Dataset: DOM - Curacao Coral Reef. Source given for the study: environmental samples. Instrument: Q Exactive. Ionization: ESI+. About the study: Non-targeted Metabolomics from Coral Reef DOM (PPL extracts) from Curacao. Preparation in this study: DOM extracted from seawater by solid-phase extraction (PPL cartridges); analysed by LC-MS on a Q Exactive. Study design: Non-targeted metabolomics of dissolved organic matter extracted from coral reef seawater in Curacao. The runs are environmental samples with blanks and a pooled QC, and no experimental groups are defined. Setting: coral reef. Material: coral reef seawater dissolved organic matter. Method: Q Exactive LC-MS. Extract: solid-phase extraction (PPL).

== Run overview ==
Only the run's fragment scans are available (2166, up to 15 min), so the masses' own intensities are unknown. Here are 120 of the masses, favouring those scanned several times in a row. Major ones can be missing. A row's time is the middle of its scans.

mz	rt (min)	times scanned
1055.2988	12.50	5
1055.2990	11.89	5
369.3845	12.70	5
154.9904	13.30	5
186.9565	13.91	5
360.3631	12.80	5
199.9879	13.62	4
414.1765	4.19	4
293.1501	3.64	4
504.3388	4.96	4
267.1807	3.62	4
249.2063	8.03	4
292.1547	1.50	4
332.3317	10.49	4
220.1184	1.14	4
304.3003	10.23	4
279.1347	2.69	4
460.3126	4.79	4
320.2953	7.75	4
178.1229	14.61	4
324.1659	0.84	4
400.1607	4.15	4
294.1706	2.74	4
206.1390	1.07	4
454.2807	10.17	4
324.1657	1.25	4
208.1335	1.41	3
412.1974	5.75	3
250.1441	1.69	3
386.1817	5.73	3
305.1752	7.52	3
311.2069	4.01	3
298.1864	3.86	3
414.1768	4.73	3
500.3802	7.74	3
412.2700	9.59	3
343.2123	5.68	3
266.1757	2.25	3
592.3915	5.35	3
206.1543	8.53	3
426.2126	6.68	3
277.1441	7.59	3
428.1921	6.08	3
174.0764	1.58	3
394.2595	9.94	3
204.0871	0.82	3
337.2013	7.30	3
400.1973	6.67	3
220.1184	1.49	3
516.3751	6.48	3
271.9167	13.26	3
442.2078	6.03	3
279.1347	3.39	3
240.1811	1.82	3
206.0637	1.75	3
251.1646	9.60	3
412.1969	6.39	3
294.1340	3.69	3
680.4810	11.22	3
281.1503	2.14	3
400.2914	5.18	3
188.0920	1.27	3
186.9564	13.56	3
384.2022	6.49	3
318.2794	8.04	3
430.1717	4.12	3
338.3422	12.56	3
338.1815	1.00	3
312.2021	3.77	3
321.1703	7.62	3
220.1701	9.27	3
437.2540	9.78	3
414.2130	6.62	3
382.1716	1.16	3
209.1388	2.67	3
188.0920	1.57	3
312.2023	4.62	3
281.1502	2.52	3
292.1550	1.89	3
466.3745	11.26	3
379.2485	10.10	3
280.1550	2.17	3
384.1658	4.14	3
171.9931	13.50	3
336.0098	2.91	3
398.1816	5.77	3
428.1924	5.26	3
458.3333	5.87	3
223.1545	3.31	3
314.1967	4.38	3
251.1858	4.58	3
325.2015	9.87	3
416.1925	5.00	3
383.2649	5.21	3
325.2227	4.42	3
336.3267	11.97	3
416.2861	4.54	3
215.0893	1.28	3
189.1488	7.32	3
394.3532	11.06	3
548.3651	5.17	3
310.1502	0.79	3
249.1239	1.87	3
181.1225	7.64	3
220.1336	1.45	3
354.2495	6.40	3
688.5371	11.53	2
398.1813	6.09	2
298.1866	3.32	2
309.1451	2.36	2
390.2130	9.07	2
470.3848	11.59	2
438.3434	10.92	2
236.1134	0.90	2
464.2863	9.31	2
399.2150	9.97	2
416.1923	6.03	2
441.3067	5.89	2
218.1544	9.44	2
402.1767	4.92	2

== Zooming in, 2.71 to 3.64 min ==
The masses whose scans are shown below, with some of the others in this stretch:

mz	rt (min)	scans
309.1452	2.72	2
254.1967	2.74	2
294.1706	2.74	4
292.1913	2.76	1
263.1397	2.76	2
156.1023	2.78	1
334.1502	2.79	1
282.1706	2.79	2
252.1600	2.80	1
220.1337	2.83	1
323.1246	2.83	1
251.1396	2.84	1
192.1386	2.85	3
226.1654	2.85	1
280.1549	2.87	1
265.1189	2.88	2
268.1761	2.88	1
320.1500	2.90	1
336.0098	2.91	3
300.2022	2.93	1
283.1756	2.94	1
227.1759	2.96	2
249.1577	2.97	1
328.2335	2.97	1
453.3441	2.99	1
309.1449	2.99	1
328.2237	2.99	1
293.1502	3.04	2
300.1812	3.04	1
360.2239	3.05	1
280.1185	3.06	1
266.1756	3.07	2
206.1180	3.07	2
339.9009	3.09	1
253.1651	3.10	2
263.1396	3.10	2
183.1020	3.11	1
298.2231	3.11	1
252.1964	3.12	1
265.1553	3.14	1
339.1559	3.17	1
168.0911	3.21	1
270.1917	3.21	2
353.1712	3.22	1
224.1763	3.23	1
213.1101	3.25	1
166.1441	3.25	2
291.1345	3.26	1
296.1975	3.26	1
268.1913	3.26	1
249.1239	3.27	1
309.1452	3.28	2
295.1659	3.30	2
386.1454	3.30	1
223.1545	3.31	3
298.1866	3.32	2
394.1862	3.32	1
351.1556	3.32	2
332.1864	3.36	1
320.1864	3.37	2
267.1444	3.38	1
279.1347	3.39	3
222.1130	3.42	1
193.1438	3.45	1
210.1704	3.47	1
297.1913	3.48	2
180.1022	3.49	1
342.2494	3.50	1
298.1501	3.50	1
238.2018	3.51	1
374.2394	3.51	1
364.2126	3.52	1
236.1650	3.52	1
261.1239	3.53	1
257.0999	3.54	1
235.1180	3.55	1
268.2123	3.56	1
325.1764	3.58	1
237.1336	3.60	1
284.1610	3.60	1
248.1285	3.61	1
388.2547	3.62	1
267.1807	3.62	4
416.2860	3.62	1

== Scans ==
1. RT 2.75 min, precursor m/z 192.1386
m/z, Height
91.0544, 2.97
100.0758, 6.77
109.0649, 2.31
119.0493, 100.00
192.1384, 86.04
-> The ion is C12H18NO+. (p = 1.00). Likely class: Benzene and substituted derivatives.
Fragment ions: 100.0758: C5H10NO+ (loss of C7H8) | 119.0493: C8H7O+ (loss of C4H11N) | 192.1384: C12H18NO+ precursor

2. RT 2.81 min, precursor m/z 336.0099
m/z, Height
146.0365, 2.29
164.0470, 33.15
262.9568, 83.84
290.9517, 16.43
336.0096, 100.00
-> Ranked ion formulas (unconfirmed): C8H12NNaO10P+ 0.44; C15H11ClNO4S+ 0.13. Neutral losses: C2H7N to 290.9517.

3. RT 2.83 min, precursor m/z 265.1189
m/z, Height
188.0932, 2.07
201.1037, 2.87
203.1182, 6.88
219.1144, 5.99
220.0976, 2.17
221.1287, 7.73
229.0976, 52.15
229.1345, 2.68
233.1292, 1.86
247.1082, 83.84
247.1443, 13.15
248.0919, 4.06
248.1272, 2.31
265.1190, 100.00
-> The ion is C13H17N2O4+. (p = 1.00).
Fragment ions: 203.1182: C12H15N2O+ (loss of CH2O3) | 221.1287: C12H17N2O2+ (loss of CO2) | 229.0976: C13H13N2O2+ (loss of 2 H2O) | 247.1082: C13H15N2O3+ (loss of H2O) | 248.0919: C13H14NO4+ (loss of NH3) | 265.1190: C13H17N2O4+ precursor

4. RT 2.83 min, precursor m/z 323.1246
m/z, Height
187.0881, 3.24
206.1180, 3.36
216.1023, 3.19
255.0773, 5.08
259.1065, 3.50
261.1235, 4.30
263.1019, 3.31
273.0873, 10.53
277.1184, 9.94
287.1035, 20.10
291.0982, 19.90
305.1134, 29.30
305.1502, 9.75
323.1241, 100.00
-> C15H19N2O6+; most likely C15H18N2O6 as [M+H]+. No structure assigned. (p = 0.87).
Fragment ions: 206.1180: C12H16NO2+ | 216.1023: C13H14NO2+ | 255.0773: C14H11N2O3+ | 261.1235: C14H17N2O3+ (loss of CH2O3) | 273.0873: C14H13N2O4+ | 277.1184: C14H17N2O4+ (loss of CH2O2) | 287.1035: C15H15N2O4+ (loss of 2 H2O) | 291.0982: C14H15N2O5+ (loss of CH4O) | 305.1134: C15H17N2O5+ (loss of H2O) | 323.1241: C15H19N2O6+ precursor

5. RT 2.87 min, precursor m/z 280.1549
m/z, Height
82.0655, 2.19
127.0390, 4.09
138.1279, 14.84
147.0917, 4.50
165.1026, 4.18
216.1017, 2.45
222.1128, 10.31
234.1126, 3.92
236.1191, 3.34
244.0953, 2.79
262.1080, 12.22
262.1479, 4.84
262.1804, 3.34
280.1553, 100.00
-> The ion is C15H22NO4+. (p = 0.97).
Fragment ions: 82.0655: C5H8N+ | 127.0390: C6H7O3+ | 138.1279: C9H16N+ | 216.1017: C13H14NO2+ | 222.1128: C12H16NO3+ (loss of C3H6O) | 234.1126: C13H16NO3+ (loss of C2H6O) | 280.1553: C15H22NO4+ precursor

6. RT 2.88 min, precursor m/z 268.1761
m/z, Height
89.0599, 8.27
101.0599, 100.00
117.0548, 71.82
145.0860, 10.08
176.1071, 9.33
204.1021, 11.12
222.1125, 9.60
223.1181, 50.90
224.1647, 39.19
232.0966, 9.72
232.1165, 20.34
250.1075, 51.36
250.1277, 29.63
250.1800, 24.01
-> C11H26NO6+; most likely C11H22O6 as [M+NH4]+. No structure assigned. (p = 0.96).
Fragment ions: 89.0599: C4H9O2+ | 101.0599: C5H9O2+ | 117.0548: C5H9O3+ | 145.0860: C7H13O3+ | 223.1181: C9H19O6+ (loss of C2H7N)

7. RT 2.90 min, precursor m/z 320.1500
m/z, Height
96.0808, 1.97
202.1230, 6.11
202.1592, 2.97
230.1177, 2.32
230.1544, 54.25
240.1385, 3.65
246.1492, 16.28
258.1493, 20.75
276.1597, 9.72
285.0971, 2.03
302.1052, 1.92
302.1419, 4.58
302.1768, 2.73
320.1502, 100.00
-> C17H22NO5+; most likely C17H21NO5 as [M+H]+. No structure assigned. (p = 0.88).
Fragment ions: 202.1230: C13H16NO+ | 202.1592: C14H20N+ | 230.1177: C14H16NO2+ (loss of C3H6O3) | 230.1544: C15H20NO+ (loss of C2H2O4) | 240.1385: C16H18NO+ (loss of CH4O4) | 246.1492: C15H20NO2+ (loss of C2H2O3) | 258.1493: C16H20NO2+ (loss of CH2O3) | 276.1597: C16H22NO3+ (loss of CO2) | 320.1502: C17H22NO5+ precursor

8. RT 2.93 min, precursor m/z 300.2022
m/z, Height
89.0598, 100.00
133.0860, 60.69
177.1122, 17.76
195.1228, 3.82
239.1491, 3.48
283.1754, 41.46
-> Hexaethylene glycol, OCCOCCOCCOCCOCCOCCO; C12H26O7, [M+NH4]+. No standard was run. (p = 0.95). Likely class: Organooxygen compounds.
Chance of each structure for C12H26O7 [M+NH4]+: 0.95 Hexaethylene glycol, OCCOCCOCCOCCOCCOCCO | 0.05 something else
Fragment ions: 89.0598: C4H9O2+ | 133.0860: C6H13O3+ | 283.1754: C12H27O7+ (loss of NH3)

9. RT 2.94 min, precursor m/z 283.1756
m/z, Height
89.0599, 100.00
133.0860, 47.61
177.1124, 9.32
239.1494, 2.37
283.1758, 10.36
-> Appears at about the same time as scan 8, and together they fit one molecule, C12H26O7, as [M+NH4]+ there and [M+H]+ here. [M+H]+ of Hexaethylene glycol (C12H26O7); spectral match. OCCOCCOCCOCCOCCOCCO A positional isomer or stereoisomer could give the same spectrum. Belongs to Organic oxygen compounds / Organooxygen compounds.
Fragment ions: 89.0599: C4H9O2+ | 133.0860: C6H13O3+ | 177.1124: C8H17O4+ | 239.1494: C10H23O6+ (loss of C2H4O) | 283.1758: C12H27O7+ precursor

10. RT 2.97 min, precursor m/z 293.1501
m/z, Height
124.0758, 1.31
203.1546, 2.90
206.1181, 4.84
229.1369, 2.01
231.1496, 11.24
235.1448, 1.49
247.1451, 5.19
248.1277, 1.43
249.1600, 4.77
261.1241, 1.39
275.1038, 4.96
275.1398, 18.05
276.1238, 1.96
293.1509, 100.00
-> The ion is C15H21N2O4+. (p = 0.99).
Chance of each structure for C15H20N2O4 [M+H]+: 0.06 Epiderstatin, CC1CC(C)C(O)=NC1=CC(=O)CC1CC(=O)N=C(O)C1 | 0.05 Bripiodionen, CC(C)C1OC(=C2C(=O)C(CC(N)=O)N=C2O)C=CC1C | 0.89 something else
Fragment ions: 124.0758: C7H10NO+ | 203.1546: C13H19N2+ (loss of C2H2O4) | 206.1181: C12H16NO2+ (loss of C3H5NO2) | 231.1496: C14H19N2O+ (loss of CH2O3) | 235.1448: C13H19N2O2+ (loss of C2H2O2) | 247.1451: C14H19N2O2+ (loss of CH2O2) | 248.1277: C14H18NO3+ (loss of CH3NO) | 249.1600: C14H21N2O2+ (loss of CO2) | 261.1241: C14H17N2O3+ (loss of CH4O) | 275.1398: C15H19N2O3+ (loss of H2O) | 276.1238: C15H18NO4+ (loss of NH3) | 293.1509: C15H21N2O4+ precursor

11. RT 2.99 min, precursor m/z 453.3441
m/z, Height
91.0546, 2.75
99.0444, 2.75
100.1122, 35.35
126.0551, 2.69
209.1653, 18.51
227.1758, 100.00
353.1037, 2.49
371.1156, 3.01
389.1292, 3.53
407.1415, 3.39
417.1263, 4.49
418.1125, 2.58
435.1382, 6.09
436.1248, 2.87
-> The ion is C24H45N4O4+. (p = 0.91).
Fragment ions: 100.1122: C6H14N+ | 209.1653: C12H21N2O+ | 227.1758: C12H23N2O2+

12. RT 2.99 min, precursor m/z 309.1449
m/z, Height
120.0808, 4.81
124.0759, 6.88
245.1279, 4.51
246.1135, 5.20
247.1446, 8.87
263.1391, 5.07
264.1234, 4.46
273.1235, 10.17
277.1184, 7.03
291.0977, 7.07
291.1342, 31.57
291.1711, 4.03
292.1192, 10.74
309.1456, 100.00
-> The ion is C15H21N2O5+. (p = 1.00).
Fragment ions: 120.0808: C8H10N+ | 124.0759: C7H10NO+ | 245.1279: C14H17N2O2+ (loss of CH2O2 + H2O) | 246.1135: C14H16NO3+ (loss of CH5NO2) | 247.1446: C14H19N2O2+ (loss of CH2O3) | 263.1391: C14H19N2O3+ (loss of CH2O2) | 264.1234: C14H18NO4+ (loss of CH3NO) | 273.1235: C15H17N2O3+ (loss of 2 H2O) | 277.1184: C14H17N2O4+ (loss of CH4O) | 291.1342: C15H19N2O4+ (loss of H2O) | 292.1192: C15H18NO5+ (loss of NH3) | 309.1456: C15H21N2O5+ precursor

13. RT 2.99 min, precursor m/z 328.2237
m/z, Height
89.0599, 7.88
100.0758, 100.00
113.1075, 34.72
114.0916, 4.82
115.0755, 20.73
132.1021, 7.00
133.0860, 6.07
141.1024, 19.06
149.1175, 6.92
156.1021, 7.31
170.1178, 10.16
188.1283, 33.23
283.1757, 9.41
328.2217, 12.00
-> Ion formula probably C16H30N3O4+. (p = 0.88).
Fragment ions: 100.0758: C5H10NO+ | 113.1075: C6H13N2+ | 114.0916: C6H12NO+ | 115.0755: C6H11O2+ | 132.1021: C6H14NO2+ | 141.1024: C7H13N2O+ | 149.1175: C7H17O3+ | 156.1021: C8H14NO2+ | 170.1178: C9H16NO2+ | 188.1283: C9H18NO3+ | 328.2217: C16H30N3O4+ precursor

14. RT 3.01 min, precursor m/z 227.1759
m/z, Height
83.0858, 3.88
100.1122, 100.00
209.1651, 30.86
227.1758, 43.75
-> The ion is C12H23N2O2+. (p = 1.00).
Fragment ions: 100.1122: C6H14N+ | 209.1651: C12H21N2O+ (loss of H2O) | 227.1758: C12H23N2O2+ precursor

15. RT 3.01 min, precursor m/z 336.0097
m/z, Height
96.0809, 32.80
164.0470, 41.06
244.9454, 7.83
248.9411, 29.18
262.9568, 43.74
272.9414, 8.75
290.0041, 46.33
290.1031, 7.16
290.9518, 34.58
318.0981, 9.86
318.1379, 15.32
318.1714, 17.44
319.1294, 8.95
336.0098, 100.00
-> Ranked ion formulas (unconfirmed): C15H11ClNO4S+ 0.64. The first would be C15H10ClNO4S as [M+H]+. Neutral losses: C2H7N to 290.9518, CH2O2 to 290.0041, C3H9NO2 to 244.9454. Fragments with one fitting formula: 96.0809 C6H10N+.

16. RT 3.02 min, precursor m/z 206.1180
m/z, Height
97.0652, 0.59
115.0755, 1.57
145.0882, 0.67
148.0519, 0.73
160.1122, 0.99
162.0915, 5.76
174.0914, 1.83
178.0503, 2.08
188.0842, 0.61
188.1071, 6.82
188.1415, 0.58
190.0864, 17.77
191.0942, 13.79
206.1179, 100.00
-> The ion is C12H16NO2+. (p = 1.00).
Fragment ions: 115.0755: C6H11O2+ (loss of C6H5N) | 160.1122: C11H14N+ (loss of CH2O2) | 162.0915: C10H12NO+ (loss of C2H4O) | 174.0914: C11H12NO+ (loss of CH4O) | 188.1071: C12H14NO+ (loss of H2O) | 190.0864: C11H12NO2+ (loss of CH4) | 191.0942: C11H13NO2+• | 206.1179: C12H16NO2+ precursor

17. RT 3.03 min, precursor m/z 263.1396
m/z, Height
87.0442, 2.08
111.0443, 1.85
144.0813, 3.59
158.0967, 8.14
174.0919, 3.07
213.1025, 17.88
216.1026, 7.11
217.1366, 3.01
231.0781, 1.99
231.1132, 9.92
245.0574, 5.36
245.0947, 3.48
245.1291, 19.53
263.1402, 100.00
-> The ion is C14H19N2O3+. (p = 1.00).
Fragment ions: 87.0442: C4H7O2+ | 111.0443: C6H7O2+ | 144.0813: C10H10N+ | 158.0967: C11H12N+ | 174.0919: C11H12NO+ (loss of C3H7NO2) | 213.1025: C13H13N2O+ | 216.1026: C13H14NO2+ (loss of CH5NO) | 231.1132: C13H15N2O2+ (loss of CH4O) | 245.1291: C14H17N2O2+ (loss of H2O) | 263.1402: C14H19N2O3+ precursor

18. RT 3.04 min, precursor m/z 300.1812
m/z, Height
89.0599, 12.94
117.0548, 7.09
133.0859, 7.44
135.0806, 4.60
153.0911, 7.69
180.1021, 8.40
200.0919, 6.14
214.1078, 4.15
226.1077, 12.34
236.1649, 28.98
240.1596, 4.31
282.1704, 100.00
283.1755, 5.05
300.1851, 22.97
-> The ion is C15H26NO5+. (p = 0.99).
Fragment ions: 89.0599: C4H9O2+ | 117.0548: C5H9O3+ | 133.0859: C6H13O3+ | 135.0806: C9H11O+ | 153.0911: C9H13O2+ | 180.1021: C10H14NO2+ | 200.0919: C9H14NO4+ | 214.1078: C10H16NO4+ (loss of C5H10O) | 226.1077: C11H16NO4+ (loss of C4H10O) | 236.1649: C14H22NO2+ (loss of CH2O2 + H2O) | 240.1596: C13H22NO3+ (loss of C2H4O2) | 282.1704: C15H24NO4+ (loss of H2O)

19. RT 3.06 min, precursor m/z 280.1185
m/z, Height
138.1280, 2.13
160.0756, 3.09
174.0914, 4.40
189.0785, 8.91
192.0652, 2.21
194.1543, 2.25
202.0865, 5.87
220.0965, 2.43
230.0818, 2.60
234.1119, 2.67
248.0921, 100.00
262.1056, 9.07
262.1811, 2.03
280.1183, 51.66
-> The ion is C14H18NO5+. (p = 1.00).
Fragment ions: 174.0914: C11H12NO+ | 202.0865: C12H12NO2+ (loss of C2H6O3) | 248.0921: C13H14NO4+ (loss of CH4O) | 280.1183: C14H18NO5+ precursor

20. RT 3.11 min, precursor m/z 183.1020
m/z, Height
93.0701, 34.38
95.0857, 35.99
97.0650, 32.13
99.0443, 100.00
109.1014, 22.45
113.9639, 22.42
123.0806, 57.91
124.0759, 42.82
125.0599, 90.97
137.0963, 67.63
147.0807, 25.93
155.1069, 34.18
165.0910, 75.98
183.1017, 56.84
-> The ion is C10H15O3+. (p = 1.00).
Fragment ions: 93.0701: C7H9+ (loss of C3H6O3) | 95.0857: C7H11+ (loss of C3H4O3) | 97.0650: C6H9O+ (loss of C4H6O2) | 99.0443: C5H7O2+ (loss of C5H8O) | 109.1014: C8H13+ (loss of C2H2O3) | 123.0806: C8H11O+ (loss of C2H4O2) | 125.0599: C7H9O2+ (loss of C3H6O) | 137.0963: C9H13O+ (loss of CH2O2) | 147.0807: C10H11O+ (loss of 2 H2O) | 155.1069: C9H15O2+ (loss of CO) | 165.0910: C10H13O2+ (loss of H2O) | 183.1017: C10H15O3+ precursor

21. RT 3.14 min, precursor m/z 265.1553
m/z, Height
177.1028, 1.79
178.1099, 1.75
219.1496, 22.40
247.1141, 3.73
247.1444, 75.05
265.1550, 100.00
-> The ion is C14H21N2O3+. (p = 1.00).
Fragment ions: 219.1496: C13H19N2O+ (loss of CH2O2) | 247.1444: C14H19N2O2+ (loss of H2O) | 265.1550: C14H21N2O3+ precursor

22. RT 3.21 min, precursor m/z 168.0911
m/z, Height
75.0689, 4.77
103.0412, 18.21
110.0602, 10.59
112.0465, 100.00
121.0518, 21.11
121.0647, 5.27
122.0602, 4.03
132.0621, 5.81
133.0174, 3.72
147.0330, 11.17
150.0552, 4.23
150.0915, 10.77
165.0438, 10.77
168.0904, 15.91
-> Fragments with one fitting formula: 121.0647 C8H9O+, 110.0602 C6H8NO+.

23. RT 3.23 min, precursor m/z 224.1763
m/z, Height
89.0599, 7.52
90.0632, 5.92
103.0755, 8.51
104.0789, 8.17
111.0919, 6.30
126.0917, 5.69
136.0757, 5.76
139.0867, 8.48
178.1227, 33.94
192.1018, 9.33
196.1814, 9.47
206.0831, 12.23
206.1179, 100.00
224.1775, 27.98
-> Fragments with one fitting formula: 139.0867 C7H11N2O+, 136.0757 C8H10NO+, 126.0917 C7H12NO+, 111.0919 C6H11N2+.

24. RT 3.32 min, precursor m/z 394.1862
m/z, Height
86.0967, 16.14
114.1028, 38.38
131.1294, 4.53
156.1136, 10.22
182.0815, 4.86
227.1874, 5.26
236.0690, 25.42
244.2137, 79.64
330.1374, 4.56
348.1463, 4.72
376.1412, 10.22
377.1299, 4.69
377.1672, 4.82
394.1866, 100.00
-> Fragments with one fitting formula: 156.1136 C7H14N3O+, 131.1294 C5H15N4+, 114.1028 C5H12N3+, 86.0967 C5H12N+.

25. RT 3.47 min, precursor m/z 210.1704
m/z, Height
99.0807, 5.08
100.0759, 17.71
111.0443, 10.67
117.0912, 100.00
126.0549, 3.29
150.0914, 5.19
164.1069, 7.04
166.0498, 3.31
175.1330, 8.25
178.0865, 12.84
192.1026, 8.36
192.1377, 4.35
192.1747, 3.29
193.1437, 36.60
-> C9H24NO4+; most likely C9H20O4 as [M+NH4]+. No structure assigned. (p = 0.89). Likely class: Organooxygen compounds.
Chance of each structure for C9H20O4 [M+NH4]+: 0.13 3-[3-(3-hydroxypropoxy)propoxy]propan-1-ol, OCCCOCCCOCCCO | 0.87 something else
Fragment ions: 99.0807: C6H11O+ | 117.0912: C6H13O2+ | 175.1330: C9H19O3+ (loss of H2O + NH3) | 193.1437: C9H21O4+ (loss of NH3)

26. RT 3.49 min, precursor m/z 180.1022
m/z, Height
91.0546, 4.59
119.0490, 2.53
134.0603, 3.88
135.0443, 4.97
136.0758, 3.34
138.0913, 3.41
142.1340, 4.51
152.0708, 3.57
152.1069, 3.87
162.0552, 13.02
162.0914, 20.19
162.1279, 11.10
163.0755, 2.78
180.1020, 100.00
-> C10H14NO2+; most likely C10H13NO2 as [M+H]+. No structure assigned. (p = 0.73).
Fragment ions: 91.0546: C7H7+ (loss of C3H7NO2) | 119.0490: C8H7O+ (loss of C2H7NO) | 134.0603: C8H8NO+ (loss of C2H6O) | 135.0443: C8H7O2+ (loss of C2H7N) | 136.0758: C8H10NO+ (loss of C2H4O) | 138.0913: C8H12NO+ (loss of C2H2O) | 152.0708: C8H10NO2+ (loss of C2H4) | 152.1069: C9H14NO+ (loss of CO) | 162.0914: C10H12NO+ (loss of H2O) | 163.0755: C10H11O2+ (loss of NH3) | 180.1020: C10H14NO2+ precursor

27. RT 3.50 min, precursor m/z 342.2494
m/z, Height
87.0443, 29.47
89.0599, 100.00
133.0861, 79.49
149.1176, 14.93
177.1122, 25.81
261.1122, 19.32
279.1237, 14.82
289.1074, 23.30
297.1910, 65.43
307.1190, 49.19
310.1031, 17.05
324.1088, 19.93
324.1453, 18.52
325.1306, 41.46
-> C15H36NO7+; most likely C15H32O7 as [M+NH4]+. No structure assigned. (p = 0.81).
Fragment ions: 87.0443: C4H7O2+ | 89.0599: C4H9O2+ | 133.0861: C6H13O3+ | 149.1176: C7H17O3+ | 177.1122: C8H17O4+ | 297.1910: C13H29O7+ (loss of C2H7N)

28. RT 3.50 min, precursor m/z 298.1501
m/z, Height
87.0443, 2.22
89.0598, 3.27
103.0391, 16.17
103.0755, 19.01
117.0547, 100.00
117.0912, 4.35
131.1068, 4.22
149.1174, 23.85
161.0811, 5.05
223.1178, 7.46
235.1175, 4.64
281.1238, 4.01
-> Tentatively COC(=O)COCCOCCOCCOCC(=O)O (C11H20O8, [M+NH4]+). (p = 0.56). Likely class: Carboxylic acids and derivatives.
Chance of each structure for C11H20O8 [M+NH4]+: 0.56 COC(=O)COCCOCCOCCOCC(=O)O | 0.44 something else
Fragment ions: 103.0391: C4H7O3+ | 103.0755: C5H11O2+ | 117.0547: C5H9O3+ | 117.0912: C6H13O2+ | 131.1068: C7H15O2+ | 149.1174: C7H17O3+ | 161.0811: C7H13O4+ | 223.1178: C9H19O6+ (loss of C2H5NO2) | 235.1175: C10H19O6+ (loss of CH5NO2) | 281.1238: C11H21O8+ (loss of NH3)

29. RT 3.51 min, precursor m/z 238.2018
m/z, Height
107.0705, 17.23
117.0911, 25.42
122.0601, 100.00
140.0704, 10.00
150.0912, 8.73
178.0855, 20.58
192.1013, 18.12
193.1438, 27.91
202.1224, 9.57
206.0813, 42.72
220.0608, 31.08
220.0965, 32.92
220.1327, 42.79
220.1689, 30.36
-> Ion formula probably C11H28NO4+. This scan alone may not settle the call.

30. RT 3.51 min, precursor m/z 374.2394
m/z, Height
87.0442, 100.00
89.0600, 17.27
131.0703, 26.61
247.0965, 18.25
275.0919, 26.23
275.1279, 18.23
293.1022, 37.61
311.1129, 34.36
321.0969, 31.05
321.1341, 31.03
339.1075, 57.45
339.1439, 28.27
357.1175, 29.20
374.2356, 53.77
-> Fragments with one fitting formula: 131.0703 C6H11O3+, 89.0600 C4H9O2+, 87.0442 C4H7O2+.

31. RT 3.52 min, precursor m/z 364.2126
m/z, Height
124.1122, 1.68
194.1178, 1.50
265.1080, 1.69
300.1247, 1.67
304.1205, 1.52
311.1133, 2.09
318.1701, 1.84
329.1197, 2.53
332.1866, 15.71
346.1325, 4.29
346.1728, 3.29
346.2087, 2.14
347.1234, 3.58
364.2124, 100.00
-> C20H30NO5+; most likely C20H29NO5 as [M+H]+. No structure assigned. (p = 0.82).
Fragment ions: 124.1122: C8H14N+ | 194.1178: C11H16NO2+ | 265.1080: C14H17O5+ (loss of C6H13N) | 318.1701: C18H24NO4+ (loss of C2H6O) | 332.1866: C19H26NO4+ (loss of CH4O) | 364.2124: C20H30NO5+ precursor

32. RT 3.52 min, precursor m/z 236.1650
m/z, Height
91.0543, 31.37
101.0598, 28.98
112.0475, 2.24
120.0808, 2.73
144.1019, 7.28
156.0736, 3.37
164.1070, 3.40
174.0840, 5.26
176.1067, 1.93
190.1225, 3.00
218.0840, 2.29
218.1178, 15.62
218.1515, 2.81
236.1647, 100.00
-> The ion is C14H22NO2+. (p = 0.99).
Chance of each structure: 0.24 benzyl-(4-methoxy-4-oxobutyl)-dimethylazanium, COC(=O)CCC[N+](C)(C)Cc1ccccc1 as [M]+ | 0.05 5-(1-phenylpropan-2-ylamino)pentanoic acid, CC(Cc1ccccc1)NCCCCC(=O)O as [M+H]+ | 0.71 something else
Fragment ions: 91.0543: C7H7+ | 101.0598: C5H9O2+ | 120.0808: C8H10N+ | 144.1019: C7H14NO2+ (loss of C7H8) | 164.1070: C10H14NO+ (loss of C4H8O) | 176.1067: C11H14NO+ (loss of C3H8O) | 190.1225: C12H16NO+ (loss of C2H6O) | 236.1647: C14H22NO2+ precursor

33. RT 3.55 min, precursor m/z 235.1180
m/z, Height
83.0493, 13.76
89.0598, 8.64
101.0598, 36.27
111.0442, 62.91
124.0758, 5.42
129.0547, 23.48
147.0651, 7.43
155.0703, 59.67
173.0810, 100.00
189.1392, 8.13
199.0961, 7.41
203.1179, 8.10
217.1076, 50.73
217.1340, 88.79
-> Tentatively 6-[2-(2-hydroxyethoxy)ethoxy]-6-oxohexanoic acid, O=C(O)CCCCC(=O)OCCOCCO (C10H18O6, [M+H]+). (p = 0.51).
Chance of each structure for C10H18O6 [M+H]+: 0.51 6-[2-(2-hydroxyethoxy)ethoxy]-6-oxohexanoic acid, O=C(O)CCCCC(=O)OCCOCCO | 0.18 bis(2-hydroxyethyl) hexanedioate, O=C(CCCCC(=O)OCCO)OCCO | 0.31 something else
Fragment ions: 83.0493: C5H7O+ | 89.0598: C4H9O2+ | 101.0598: C5H9O2+ | 111.0442: C6H7O2+ | 129.0547: C6H9O3+ | 147.0651: C6H11O4+ (loss of C4H8O2) | 155.0703: C8H11O3+ | 173.0810: C8H13O4+ (loss of C2H6O2) | 199.0961: C10H15O4+ (loss of 2 H2O) | 217.1076: C10H17O5+ (loss of H2O)

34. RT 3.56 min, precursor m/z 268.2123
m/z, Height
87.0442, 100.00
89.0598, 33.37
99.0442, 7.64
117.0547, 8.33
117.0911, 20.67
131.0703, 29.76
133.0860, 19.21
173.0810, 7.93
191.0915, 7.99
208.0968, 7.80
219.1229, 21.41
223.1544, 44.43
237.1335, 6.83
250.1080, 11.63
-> C12H30NO5+; most likely C12H26O5 as [M+NH4]+. No structure assigned. (p = 0.85).
Fragment ions: 87.0442: C4H7O2+ | 89.0598: C4H9O2+ | 99.0442: C5H7O2+ | 117.0547: C5H9O3+ | 117.0911: C6H13O2+ | 131.0703: C6H11O3+ | 133.0860: C6H13O3+ | 223.1544: C10H23O5+ (loss of C2H7N)

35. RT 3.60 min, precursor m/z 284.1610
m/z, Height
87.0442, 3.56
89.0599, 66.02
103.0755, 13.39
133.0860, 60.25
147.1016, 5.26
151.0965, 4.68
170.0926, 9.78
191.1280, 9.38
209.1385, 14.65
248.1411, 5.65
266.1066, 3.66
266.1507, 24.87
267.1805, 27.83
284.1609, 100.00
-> Ion formula probably C13H22N3O4+. (p = 0.75).
Fragment ions: 87.0442: C4H7O2+ | 89.0599: C4H9O2+ | 103.0755: C5H11O2+ | 133.0860: C6H13O3+ | 147.1016: C7H15O3+ | 151.0965: C6H15O4+ | 170.0926: C7H12N3O2+ | 191.1280: C9H19O4+ (loss of C4H3N3) | 266.1507: C13H20N3O3+ (loss of H2O) | 284.1609: C13H22N3O4+ precursor

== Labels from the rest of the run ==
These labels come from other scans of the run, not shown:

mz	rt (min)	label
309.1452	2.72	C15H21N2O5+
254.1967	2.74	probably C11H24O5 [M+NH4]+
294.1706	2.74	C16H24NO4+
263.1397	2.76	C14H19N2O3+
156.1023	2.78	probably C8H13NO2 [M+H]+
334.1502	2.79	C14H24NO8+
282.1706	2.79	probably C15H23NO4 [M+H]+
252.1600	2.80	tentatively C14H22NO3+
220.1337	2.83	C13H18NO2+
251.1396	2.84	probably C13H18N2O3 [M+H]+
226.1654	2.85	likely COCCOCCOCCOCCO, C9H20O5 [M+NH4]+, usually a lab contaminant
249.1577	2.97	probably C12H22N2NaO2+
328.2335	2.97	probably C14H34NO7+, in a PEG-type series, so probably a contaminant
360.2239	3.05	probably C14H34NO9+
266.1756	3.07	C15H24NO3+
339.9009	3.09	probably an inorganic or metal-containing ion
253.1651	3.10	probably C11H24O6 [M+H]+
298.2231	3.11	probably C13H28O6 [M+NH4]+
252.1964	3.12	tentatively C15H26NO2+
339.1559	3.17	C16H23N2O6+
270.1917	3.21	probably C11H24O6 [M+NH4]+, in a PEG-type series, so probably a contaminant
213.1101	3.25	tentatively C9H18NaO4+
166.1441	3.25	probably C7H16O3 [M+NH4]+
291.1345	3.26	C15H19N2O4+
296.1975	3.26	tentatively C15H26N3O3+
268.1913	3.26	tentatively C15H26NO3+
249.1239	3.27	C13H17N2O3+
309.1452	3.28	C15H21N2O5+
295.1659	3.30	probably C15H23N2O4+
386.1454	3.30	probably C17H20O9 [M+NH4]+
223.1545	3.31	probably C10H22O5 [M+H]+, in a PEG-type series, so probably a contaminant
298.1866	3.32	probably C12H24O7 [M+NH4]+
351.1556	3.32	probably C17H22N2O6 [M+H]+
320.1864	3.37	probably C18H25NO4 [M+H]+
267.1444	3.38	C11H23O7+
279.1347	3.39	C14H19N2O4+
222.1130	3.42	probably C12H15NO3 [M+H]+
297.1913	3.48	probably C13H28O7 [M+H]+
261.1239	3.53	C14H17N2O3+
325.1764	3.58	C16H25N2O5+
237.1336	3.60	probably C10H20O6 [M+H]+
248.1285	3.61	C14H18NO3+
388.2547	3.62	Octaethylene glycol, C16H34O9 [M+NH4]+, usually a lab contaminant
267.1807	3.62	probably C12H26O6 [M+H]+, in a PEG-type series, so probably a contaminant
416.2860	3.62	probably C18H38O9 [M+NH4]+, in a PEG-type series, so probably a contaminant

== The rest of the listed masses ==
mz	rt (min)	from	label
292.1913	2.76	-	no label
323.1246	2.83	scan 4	probably C15H18N2O6 [M+H]+
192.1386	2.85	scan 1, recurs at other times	C12H18NO+ (perhaps background, or a peak's tail)
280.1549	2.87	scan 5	C15H22NO4+
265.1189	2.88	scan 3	C13H17N2O4+
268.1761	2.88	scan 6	probably C11H22O6 [M+NH4]+, in a PEG-type series, so probably a contaminant
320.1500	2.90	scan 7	probably C17H21NO5 [M+H]+
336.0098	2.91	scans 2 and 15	no label
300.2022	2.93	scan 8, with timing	probably [M+NH4]+ of the molecule that gives 283.1756 (putatively Hexaethylene glycol), usually a lab contaminant
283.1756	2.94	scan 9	putatively Hexaethylene glycol, C12H26O7 [M+H]+, usually a lab contaminant
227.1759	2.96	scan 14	C12H23N2O2+
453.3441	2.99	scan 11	C24H45N4O4+
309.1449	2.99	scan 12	C15H21N2O5+
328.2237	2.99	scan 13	tentatively C16H30N3O4+
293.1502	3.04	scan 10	C15H21N2O4+
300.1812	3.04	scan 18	C15H26NO5+
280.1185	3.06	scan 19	C14H18NO5+
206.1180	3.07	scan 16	C12H16NO2+
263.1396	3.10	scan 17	C14H19N2O3+
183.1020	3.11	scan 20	C10H15O3+
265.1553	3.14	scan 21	C14H21N2O3+
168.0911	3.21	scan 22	no label
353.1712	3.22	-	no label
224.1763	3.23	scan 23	no label
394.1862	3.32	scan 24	no label
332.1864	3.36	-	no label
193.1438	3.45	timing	probably [M+H]+ of the molecule that gives 210.1704 (C9H20O4)
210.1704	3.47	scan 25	probably C9H20O4 [M+NH4]+
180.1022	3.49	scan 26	probably C10H13NO2 [M+H]+
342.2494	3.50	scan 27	probably C15H32O7 [M+NH4]+
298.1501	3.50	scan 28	tentatively COC(=O)COCCOCCOCCOCC(=O)O, C11H20O8 [M+NH4]+, usually a lab contaminant
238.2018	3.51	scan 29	tentatively C11H28NO4+
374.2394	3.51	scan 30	no label
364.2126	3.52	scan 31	probably C20H29NO5 [M+H]+
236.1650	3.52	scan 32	C14H22NO2+
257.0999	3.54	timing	probably [M+Na]+ of the molecule that gives 235.1180 (C10H18O6), usually a lab contaminant
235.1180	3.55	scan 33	tentatively 6-[2-(2-hydroxyethoxy)ethoxy]-6-oxohexanoic acid, C10H18O6 [M+H]+, usually a lab contaminant
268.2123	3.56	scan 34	probably C12H26O5 [M+NH4]+
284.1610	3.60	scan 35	tentatively C13H22N3O4+

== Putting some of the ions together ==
- At 2.94 min, 2 masses probably come from one molecule, putatively Hexaethylene glycol (C12H26O7), usually a lab contaminant: 283.1756 [M+H]+ and 300.2022 [M+NH4]+.
- At 3.47 min, 2 masses probably come from one molecule, C9H20O4: 210.1704 [M+NH4]+ and 193.1438 [M+H]+.
- At 3.55 min, 2 masses probably come from one molecule, tentatively 6-[2-(2-hydroxyethoxy)ethoxy]-6-oxohexanoic acid (C10H18O6), usually a lab contaminant: 235.1180 [M+H]+ and 257.0999 [M+Na]+.